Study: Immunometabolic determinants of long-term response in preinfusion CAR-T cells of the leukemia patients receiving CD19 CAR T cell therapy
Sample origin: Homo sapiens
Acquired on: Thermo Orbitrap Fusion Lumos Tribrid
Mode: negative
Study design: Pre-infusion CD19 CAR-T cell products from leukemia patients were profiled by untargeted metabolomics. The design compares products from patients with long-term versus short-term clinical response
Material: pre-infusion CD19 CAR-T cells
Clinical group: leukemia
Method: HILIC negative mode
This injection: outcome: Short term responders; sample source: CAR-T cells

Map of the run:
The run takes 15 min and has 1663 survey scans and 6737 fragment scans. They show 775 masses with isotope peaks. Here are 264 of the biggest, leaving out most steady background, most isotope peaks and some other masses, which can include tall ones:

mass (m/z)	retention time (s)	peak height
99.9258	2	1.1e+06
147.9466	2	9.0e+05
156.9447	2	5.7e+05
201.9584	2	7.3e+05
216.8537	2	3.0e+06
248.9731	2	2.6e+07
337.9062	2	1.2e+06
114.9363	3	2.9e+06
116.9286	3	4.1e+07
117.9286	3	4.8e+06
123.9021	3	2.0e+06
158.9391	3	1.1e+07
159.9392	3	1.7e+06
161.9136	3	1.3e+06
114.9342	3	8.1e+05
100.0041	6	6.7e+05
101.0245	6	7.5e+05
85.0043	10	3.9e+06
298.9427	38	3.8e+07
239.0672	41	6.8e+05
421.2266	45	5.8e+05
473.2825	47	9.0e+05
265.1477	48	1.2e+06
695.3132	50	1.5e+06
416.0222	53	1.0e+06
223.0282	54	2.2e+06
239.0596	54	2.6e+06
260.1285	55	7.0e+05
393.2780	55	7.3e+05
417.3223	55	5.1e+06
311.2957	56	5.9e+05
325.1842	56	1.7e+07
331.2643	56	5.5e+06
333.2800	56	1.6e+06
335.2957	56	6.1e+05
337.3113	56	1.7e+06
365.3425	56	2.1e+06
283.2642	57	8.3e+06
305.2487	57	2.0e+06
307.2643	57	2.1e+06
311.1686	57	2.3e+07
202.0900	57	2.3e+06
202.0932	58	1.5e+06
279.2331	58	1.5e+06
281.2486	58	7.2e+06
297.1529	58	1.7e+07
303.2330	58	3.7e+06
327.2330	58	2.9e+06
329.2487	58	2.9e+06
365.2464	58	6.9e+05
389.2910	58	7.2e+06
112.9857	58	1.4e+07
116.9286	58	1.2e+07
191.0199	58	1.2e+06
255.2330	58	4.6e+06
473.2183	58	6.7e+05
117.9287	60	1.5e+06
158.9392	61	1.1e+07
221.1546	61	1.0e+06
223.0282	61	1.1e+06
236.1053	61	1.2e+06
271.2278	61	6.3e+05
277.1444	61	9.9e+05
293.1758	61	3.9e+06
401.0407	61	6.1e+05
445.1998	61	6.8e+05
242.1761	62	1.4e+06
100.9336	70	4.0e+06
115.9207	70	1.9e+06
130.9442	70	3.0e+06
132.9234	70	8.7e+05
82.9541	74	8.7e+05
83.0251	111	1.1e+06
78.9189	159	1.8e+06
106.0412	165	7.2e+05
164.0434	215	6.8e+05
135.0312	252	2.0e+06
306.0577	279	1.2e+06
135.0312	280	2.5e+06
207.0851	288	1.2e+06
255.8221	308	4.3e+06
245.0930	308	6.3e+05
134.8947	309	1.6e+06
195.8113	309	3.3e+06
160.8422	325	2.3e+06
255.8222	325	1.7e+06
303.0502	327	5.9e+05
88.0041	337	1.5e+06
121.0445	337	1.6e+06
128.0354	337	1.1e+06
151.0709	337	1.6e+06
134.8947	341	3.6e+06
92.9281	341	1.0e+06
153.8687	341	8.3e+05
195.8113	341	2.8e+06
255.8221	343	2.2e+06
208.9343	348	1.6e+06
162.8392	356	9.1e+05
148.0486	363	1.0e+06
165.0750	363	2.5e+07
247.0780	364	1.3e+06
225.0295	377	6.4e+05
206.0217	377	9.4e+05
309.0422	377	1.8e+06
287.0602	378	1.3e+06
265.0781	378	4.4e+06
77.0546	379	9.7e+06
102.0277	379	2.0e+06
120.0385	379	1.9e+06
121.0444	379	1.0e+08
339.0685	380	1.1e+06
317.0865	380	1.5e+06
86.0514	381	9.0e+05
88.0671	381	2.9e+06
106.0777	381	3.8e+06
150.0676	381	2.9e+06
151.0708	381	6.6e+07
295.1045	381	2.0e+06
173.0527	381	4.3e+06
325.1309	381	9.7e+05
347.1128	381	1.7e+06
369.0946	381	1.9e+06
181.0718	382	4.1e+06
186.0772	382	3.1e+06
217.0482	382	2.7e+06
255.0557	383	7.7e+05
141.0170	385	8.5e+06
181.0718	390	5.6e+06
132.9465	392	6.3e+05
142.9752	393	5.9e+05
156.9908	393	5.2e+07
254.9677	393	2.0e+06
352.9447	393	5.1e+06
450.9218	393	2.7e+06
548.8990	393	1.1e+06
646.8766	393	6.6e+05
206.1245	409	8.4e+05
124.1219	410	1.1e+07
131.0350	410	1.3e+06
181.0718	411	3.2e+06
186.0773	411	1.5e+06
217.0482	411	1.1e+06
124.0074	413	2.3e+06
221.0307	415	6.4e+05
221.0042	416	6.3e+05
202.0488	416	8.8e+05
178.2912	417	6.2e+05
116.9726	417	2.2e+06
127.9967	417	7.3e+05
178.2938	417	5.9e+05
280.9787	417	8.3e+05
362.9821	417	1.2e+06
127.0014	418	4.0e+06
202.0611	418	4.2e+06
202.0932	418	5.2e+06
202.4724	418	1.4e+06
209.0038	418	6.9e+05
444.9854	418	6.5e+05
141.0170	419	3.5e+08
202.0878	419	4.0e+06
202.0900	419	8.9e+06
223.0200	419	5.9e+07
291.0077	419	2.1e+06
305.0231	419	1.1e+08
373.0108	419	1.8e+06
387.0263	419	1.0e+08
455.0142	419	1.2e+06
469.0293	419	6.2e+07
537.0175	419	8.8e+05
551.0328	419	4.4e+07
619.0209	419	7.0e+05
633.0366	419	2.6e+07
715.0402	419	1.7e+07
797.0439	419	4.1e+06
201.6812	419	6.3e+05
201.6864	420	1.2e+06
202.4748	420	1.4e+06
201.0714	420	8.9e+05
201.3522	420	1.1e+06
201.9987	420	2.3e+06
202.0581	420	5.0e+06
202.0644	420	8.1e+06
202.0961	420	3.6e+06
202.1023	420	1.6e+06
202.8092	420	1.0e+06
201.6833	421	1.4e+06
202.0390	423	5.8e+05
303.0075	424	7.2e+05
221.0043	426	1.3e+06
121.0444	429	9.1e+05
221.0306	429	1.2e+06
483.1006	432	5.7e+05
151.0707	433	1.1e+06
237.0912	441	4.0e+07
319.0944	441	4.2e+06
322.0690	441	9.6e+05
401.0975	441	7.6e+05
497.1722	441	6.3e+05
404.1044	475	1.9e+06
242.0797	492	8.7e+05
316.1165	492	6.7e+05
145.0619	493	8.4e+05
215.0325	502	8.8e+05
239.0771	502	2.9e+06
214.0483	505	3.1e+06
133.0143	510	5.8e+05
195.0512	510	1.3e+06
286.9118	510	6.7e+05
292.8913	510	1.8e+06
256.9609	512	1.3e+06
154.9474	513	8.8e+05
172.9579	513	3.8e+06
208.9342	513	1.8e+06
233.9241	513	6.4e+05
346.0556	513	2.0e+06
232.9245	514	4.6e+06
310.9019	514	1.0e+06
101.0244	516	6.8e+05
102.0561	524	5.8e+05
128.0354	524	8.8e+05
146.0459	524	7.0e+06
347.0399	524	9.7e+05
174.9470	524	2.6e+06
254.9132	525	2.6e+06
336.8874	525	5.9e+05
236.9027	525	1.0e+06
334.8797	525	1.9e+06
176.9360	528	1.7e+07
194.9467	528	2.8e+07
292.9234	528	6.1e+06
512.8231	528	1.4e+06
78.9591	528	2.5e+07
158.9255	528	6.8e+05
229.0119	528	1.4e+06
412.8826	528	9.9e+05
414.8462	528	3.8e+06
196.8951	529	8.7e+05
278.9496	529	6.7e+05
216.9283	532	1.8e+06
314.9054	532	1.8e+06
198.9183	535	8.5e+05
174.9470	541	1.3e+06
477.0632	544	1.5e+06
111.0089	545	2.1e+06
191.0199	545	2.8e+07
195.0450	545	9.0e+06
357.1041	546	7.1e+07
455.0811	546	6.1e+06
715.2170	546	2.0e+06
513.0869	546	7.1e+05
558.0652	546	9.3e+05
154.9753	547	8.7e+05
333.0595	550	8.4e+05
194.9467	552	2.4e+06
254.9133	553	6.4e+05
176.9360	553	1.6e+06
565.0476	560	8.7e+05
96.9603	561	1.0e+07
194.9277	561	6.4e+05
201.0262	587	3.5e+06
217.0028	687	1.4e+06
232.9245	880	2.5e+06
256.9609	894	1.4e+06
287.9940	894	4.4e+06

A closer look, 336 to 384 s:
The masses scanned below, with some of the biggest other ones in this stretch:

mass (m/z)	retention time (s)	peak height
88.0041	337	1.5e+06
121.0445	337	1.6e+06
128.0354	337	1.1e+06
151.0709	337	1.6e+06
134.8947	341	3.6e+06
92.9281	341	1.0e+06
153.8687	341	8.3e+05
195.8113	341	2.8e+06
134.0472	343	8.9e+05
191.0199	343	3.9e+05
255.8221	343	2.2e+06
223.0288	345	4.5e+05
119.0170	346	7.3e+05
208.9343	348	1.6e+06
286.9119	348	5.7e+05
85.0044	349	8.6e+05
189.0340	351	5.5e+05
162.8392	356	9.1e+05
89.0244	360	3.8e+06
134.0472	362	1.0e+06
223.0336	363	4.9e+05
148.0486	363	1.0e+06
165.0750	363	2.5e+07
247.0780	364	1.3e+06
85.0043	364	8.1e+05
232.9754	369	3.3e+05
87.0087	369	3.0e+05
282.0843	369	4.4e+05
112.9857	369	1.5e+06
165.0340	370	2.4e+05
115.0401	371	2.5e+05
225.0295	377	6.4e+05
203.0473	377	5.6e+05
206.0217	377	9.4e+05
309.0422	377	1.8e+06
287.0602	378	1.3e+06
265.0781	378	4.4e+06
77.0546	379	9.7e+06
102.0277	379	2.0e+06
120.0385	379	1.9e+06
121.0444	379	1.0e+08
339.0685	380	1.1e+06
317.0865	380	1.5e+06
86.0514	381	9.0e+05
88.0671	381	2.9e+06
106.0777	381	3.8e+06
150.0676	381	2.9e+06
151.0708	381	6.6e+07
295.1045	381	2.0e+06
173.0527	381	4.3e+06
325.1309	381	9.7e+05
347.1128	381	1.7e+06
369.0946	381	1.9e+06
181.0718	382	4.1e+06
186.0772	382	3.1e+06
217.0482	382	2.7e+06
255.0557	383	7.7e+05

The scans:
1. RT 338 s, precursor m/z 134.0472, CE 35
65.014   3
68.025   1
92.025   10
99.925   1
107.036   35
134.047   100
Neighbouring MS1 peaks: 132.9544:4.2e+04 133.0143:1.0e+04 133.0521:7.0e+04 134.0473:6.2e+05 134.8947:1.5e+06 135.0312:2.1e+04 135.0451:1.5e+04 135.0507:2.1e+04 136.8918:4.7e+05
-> Composition C5H4N5-; not identified further. (p = 1.00).
Assigned peaks: 134.047 precursor; 107.036 C4H3N4- (loss of HCN); 92.025 C4H2N3- (loss of CH2N2); 65.014 C3HN2- (loss of C2H3N3)

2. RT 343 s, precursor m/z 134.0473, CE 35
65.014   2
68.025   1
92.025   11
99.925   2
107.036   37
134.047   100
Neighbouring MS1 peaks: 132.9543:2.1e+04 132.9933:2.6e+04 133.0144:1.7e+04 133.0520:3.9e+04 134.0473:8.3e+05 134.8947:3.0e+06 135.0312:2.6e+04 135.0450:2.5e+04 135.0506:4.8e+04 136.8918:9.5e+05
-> Composition C5H4N5-; not identified further. (p = 1.00).
Assigned peaks: 134.047 precursor; 107.036 C4H3N4- (loss of HCN); 92.025 C4H2N3- (loss of CH2N2); 65.014 C3HN2- (loss of C2H3N3)

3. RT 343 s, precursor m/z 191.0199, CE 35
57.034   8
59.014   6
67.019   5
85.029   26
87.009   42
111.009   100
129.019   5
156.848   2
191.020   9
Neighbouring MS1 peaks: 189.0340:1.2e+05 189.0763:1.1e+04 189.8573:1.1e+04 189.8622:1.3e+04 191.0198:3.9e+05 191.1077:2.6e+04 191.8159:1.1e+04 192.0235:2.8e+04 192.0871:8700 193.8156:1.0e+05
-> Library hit: Citric acid; C6H8O7; [M-H]-; O=C(O)CC(O)(CC(=O)O)C(=O)O.
Assigned peaks: 191.020 precursor; 129.019 C5H5O4- (loss of CH2O3); 111.009 C5H3O3- (loss of CH4O4); 87.009 C3H3O3- (loss of C3H4O4); 85.029 C4H5O2- (loss of C2H2O5); 67.019 C4H3O- (loss of C2H4O6); 59.014 C2H3O2- acetate or sugar cross-ring ion; 57.034 C3H5O- (loss of C3H2O6)

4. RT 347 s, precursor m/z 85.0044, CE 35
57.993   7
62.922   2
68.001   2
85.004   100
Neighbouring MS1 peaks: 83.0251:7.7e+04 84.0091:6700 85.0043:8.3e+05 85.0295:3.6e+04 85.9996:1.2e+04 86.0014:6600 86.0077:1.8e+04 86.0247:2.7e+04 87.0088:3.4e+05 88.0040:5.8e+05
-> C2HN2O2-; most likely C2H2N2O2 as [M-H]-. No structure assigned. (p = 0.92).
Structure candidates for C2H2N2O2 [M-H]-, most likely first: 1-cyano-N-hydroxyformamide, N#CC(=O)NO 14%; other 86%
Assigned peaks: 85.004 precursor; 68.001 C2N2O-•; 57.993 CNO2- (loss of HCN)

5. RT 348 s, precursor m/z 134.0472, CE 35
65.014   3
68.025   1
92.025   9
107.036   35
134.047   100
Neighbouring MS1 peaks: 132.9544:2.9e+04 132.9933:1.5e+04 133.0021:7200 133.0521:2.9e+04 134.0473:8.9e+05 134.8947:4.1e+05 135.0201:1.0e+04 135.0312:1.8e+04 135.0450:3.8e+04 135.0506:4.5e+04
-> Level 2: Adenine | C5H5N5 | [M-H]- | Nc1ncnc2[nH]cnc12.
Assigned peaks: 134.047 precursor; 107.036 C4H3N4- (loss of HCN); 92.025 C4H2N3- (loss of CH2N2); 65.014 C3HN2- (loss of C2H3N3)

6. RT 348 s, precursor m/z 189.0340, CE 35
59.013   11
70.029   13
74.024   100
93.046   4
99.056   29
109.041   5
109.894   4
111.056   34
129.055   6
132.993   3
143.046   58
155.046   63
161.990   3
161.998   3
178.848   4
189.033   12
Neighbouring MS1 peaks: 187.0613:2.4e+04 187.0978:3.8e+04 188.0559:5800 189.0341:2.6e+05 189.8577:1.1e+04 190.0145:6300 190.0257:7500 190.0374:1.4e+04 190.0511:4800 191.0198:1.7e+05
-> C6H9N2O3S-; most likely C6H10N2O3S as [M-H]-. No structure assigned. (p = 0.98). Likely class: Carboxylic acids and derivatives.
Structure candidates for C6H10N2O3S [M-H]-, most likely first: 2-[[(4R)-1,3-thiazolidine-4-carbonyl]amino]acetic acid, O=C(O)CNC(=O)C1CSCN1 (in silico) 23%; other 77%
Assigned peaks: 189.033 precursor; 155.046 C6H7N2O3- (loss of H2S); 143.046 C5H7N2O3- (loss of CH2S); 129.055 C6H9O3- (loss of N2S); 111.056 C5H7N2O- (loss of CH2O2S); 109.041 C5H5N2O- (loss of CH4O2S); 99.056 C4H7N2O- (loss of C2H2O2S); 74.024 C2H4NO2- (loss of C4H5NOS); 70.029 C3H4NO- (loss of C3H5NO2S); 59.013 C2H3O2- (loss of C4H6N2OS)

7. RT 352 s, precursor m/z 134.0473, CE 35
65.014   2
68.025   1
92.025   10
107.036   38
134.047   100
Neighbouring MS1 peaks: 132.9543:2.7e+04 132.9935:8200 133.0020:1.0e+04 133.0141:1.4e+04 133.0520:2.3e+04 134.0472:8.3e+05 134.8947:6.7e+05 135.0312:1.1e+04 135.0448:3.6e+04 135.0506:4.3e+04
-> Neutral formula C5H5N5 ([M-H]-); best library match Adenine, SMILES Nc1ncnc2[nH]cnc12. (Imidazopyrimidines).
Assigned peaks: 134.047 precursor; 107.036 C4H3N4- (loss of HCN); 92.025 C4H2N3- (loss of CH2N2); 65.014 C3HN2- (loss of C2H3N3)

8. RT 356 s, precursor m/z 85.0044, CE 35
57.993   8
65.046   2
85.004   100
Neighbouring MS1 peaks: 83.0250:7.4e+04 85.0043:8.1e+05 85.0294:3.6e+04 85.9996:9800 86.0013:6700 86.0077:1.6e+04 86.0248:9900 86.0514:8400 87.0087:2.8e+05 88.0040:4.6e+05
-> C2HN2O2-; most likely C2H2N2O2 as [M-H]-. No structure assigned. (p = 0.93).
Assigned peaks: 85.004 precursor; 57.993 CNO2- (loss of HCN)

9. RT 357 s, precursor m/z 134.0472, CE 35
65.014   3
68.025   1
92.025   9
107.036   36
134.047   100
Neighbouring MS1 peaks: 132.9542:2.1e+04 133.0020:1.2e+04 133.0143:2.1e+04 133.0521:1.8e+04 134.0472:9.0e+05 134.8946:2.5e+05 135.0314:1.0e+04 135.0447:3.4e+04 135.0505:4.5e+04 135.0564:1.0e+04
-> Adenine, Nc1nc[nH]c2ncnc1-2; C5H5N5, [M-H]-. No standard was run. (p = 0.95).
Structure candidates for C5H5N5 [M-H]-, most likely first: Adenine, Nc1nc[nH]c2ncnc1-2 95%; other 5%
Assigned peaks: 134.047 precursor; 107.036 C4H3N4- (loss of HCN); 92.025 C4H2N3- (loss of CH2N2); 65.014 C3HN2- (loss of C2H3N3)

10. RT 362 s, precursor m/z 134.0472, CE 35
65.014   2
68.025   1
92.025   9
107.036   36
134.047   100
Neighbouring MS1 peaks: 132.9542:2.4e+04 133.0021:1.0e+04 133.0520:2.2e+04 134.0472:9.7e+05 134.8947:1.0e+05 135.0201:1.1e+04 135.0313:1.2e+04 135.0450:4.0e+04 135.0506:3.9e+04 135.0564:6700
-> Adenine, Nc1nc[nH]c2ncnc1-2; C5H5N5, [M-H]-. No standard was run. (p = 0.95).
Structure candidates for C5H5N5 [M-H]-, most likely first: Adenine, Nc1nc[nH]c2ncnc1-2 95%; other 5%
Assigned peaks: 134.047 precursor; 107.036 C4H3N4- (loss of HCN); 92.025 C4H2N3- (loss of CH2N2); 65.014 C3HN2- (loss of C2H3N3)

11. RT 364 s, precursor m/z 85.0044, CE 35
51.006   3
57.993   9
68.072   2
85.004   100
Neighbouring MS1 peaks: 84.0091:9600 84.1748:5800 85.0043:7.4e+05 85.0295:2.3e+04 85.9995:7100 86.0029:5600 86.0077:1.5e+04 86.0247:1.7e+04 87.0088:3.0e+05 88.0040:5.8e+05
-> C2HN2O2-; most likely C2H2N2O2 as [M-H]-. No structure assigned. (p = 0.94).
Structure candidates for C2H2N2O2 [M-H]-, most likely first: 1-cyano-N-hydroxyformamide, N#CC(=O)NO 14%; other 86%
Assigned peaks: 85.004 precursor; 57.993 CNO2- (loss of HCN)

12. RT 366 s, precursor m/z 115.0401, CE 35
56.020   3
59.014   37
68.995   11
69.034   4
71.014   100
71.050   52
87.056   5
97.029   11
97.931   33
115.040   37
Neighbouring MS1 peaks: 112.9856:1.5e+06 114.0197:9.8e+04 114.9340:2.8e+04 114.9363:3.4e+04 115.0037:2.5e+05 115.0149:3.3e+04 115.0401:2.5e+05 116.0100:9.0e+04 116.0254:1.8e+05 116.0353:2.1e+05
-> Composition C5H7O3-; not identified further. (p = 1.00).
Assigned peaks: 115.040 precursor; 97.029 C5H5O2- (loss of H2O); 71.050 C4H7O- (loss of CO2); 71.014 C3H3O2- (loss of C2H4O); 59.014 C2H3O2- (loss of C3H4O)

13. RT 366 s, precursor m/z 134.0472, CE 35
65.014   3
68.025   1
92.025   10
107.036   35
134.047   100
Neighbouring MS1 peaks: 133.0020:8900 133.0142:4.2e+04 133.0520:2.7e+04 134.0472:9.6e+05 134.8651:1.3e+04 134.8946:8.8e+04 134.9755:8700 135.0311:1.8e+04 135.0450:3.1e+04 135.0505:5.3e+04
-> Adenine, Nc1nc[nH]c2ncnc1-2; C5H5N5, [M-H]-. No standard was run. (p = 0.95).
Structure candidates for C5H5N5 [M-H]-, most likely first: Adenine, Nc1nc[nH]c2ncnc1-2 95%; other 5%
Assigned peaks: 134.047 precursor; 107.036 C4H3N4- (loss of HCN); 92.025 C4H2N3- (loss of CH2N2); 65.014 C3HN2- (loss of C2H3N3)

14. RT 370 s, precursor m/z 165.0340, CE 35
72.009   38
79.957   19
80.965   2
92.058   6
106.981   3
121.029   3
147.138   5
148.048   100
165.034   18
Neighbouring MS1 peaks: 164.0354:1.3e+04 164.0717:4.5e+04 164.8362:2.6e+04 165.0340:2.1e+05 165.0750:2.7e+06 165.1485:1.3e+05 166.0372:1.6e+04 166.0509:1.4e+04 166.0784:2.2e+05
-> Composition C4H9N2O3S-; not identified further. A better scan would help confirm this. The spectrum may be mixed.

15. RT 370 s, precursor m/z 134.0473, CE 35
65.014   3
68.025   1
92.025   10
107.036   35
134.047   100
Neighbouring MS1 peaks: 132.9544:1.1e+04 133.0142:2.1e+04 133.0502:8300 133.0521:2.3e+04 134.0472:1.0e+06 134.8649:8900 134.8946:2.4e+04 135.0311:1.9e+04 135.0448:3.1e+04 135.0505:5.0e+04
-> Adenine, Nc1nc[nH]c2ncnc1-2; C5H5N5, [M-H]-. No standard was run. (p = 0.95).
Structure candidates for C5H5N5 [M-H]-, most likely first: Adenine, Nc1nc[nH]c2ncnc1-2 95%; other 5%
Assigned peaks: 134.047 precursor; 107.036 C4H3N4- (loss of HCN); 92.025 C4H2N3- (loss of CH2N2); 65.014 C3HN2- (loss of C2H3N3)

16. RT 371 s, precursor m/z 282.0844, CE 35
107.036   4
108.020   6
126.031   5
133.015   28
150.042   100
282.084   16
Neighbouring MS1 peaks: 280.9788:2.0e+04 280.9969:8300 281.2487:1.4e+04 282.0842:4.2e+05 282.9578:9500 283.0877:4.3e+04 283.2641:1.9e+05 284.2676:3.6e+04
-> C10H13N5O5, seen as [M-H]-. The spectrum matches Guanosine, c12ncn(C3OC(CO)C(O)C3O)c1[nH]c(=N)nc2O (MSI level 2).
Assigned peaks: 282.084 precursor; 150.042 C5H4N5O- from *n1cnc2c(O)nc(=N)[nH]c21; 126.031 C4H4N3O2- (loss of C6H8N2O3); 108.020 C4H2N3O- (loss of C6H10N2O4); 107.036 C4H3N4- (loss of C6H9NO5)

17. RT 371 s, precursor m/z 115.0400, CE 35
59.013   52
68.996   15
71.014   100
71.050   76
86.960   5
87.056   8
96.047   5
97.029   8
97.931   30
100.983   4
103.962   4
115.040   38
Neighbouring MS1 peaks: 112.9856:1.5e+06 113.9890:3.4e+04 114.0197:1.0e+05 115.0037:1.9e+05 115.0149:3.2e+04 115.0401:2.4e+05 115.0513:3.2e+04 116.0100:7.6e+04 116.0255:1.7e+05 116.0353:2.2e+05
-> Composition C5H7O3-; not identified further. (p = 1.00).
Assigned peaks: 115.040 precursor; 97.029 C5H5O2- (loss of H2O); 71.050 C4H7O- (loss of CO2); 71.014 C3H3O2- (loss of C2H4O); 59.013 C2H3O2- (loss of C3H4O)

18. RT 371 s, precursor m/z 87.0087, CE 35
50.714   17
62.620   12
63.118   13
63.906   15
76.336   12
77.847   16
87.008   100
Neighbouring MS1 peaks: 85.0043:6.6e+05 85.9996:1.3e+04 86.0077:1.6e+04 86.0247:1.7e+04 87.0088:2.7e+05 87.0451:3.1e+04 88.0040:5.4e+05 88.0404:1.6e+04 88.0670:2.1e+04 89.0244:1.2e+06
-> Composition C3H3O3-; not identified further. A better scan would help confirm this.

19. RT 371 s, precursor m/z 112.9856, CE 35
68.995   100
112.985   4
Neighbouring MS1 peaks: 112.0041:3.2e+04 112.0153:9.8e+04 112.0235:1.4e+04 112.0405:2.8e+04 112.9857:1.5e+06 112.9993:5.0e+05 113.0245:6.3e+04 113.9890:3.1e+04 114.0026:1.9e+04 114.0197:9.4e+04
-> Likely Trifluoroacetic acid, O=C(O)C(F)(F)F (C2HF3O2, [M-H]-). A better scan would help confirm this. (p = 0.77).
Structure candidates for C2HF3O2 [M-H]-, most likely first: Trifluoroacetic acid, O=C(O)C(F)(F)F 77%; other 23%
Assigned peaks: 112.985 precursor; 68.995 CF3- (loss of CO2)

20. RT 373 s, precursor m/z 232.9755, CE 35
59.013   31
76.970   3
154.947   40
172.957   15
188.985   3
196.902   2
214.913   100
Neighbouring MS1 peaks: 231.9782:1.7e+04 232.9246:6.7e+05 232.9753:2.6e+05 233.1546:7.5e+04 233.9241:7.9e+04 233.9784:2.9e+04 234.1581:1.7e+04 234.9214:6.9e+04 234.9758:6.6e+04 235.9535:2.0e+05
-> Reads as inorganic or metal-containing ion. A better scan would help confirm this. (p = 0.78) The spectrum may be mixed.

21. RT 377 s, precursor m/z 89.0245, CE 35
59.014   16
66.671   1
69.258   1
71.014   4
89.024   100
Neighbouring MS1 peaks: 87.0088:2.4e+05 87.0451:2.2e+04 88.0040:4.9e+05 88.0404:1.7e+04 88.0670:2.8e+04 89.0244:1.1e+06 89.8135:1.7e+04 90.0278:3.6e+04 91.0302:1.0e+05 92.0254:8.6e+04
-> Composition C3H5O3-; not identified further. Possibly formed in the source. (p = 1.00).
Assigned peaks: 89.024 precursor; 71.014 C3H3O2- (loss of H2O); 59.014 C2H3O2- (loss of CH2O)

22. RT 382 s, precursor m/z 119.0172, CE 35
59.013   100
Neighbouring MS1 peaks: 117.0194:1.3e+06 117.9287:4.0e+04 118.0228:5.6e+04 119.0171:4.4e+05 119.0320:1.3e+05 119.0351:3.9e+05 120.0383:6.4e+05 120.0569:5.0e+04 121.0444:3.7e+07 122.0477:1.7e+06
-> Composition C4H7O2S-; not identified further. This ion alone may not settle the call. (p = 0.95) The spectrum may be mixed.
Assigned peaks: 59.013 C2H3O2- (loss of C2H4S)

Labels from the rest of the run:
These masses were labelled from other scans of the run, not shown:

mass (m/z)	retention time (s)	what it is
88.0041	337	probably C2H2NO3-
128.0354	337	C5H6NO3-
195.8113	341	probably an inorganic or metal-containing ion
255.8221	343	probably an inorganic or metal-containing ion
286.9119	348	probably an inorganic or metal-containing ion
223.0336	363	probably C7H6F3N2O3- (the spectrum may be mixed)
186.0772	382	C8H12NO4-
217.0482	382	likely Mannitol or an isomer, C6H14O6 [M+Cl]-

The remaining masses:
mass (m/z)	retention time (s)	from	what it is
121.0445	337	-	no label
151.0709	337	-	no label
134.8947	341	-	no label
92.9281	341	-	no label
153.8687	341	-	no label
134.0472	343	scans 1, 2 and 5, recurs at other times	putatively Adenine, C5H5N5 [M-H]- (perhaps background, or a peak's tail)
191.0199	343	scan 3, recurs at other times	putatively Citric acid, C6H8O7 [M-H]- (perhaps background, or a peak's tail)
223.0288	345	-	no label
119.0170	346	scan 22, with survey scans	probably an isotope peak of 117.0194, and not the ion that its scan alone suggests
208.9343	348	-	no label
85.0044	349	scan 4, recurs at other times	probably C2H2N2O2 [M-H]- (perhaps background, or a peak's tail)
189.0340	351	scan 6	probably C6H10N2O3S [M-H]-
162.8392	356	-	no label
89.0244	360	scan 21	C3H5O3-
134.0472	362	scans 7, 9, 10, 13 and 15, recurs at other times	putatively Adenine, C5H5N5 [M-H]- (perhaps background, or a peak's tail)
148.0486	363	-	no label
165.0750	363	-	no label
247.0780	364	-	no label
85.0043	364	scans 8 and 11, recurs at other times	probably C2H2N2O2 [M-H]- (perhaps background, or a peak's tail)
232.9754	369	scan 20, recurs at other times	probably an inorganic or metal-containing ion (perhaps background, or a peak's tail)
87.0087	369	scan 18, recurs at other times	probably C3H3O3- (perhaps background, or a peak's tail)
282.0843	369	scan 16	putatively Guanosine, C10H13N5O5 [M-H]-
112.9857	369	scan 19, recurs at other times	likely Trifluoroacetic acid, C2HF3O2 [M-H]-, usually a lab contaminant (perhaps background, or a peak's tail)
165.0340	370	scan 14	probably C4H9N2O3S- (the spectrum may be mixed)
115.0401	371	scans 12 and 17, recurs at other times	C5H7O3- (perhaps background, or a peak's tail)
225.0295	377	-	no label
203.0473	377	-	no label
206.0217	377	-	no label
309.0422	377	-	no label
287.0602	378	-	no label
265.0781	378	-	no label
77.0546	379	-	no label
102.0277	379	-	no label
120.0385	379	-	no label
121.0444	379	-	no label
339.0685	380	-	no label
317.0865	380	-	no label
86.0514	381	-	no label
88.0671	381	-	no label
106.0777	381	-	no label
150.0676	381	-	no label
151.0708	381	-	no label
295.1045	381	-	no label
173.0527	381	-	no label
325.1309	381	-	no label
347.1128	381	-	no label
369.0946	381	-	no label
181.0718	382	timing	probably [M-H]- of the molecule that gives 217.0482 (likely Mannitol or an isomer)
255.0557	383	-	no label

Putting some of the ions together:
- At 382 s, 2 masses probably come from one molecule, likely Mannitol or an isomer (C6H14O6): 217.0482 [M+Cl]- and 181.0718 [M-H]-.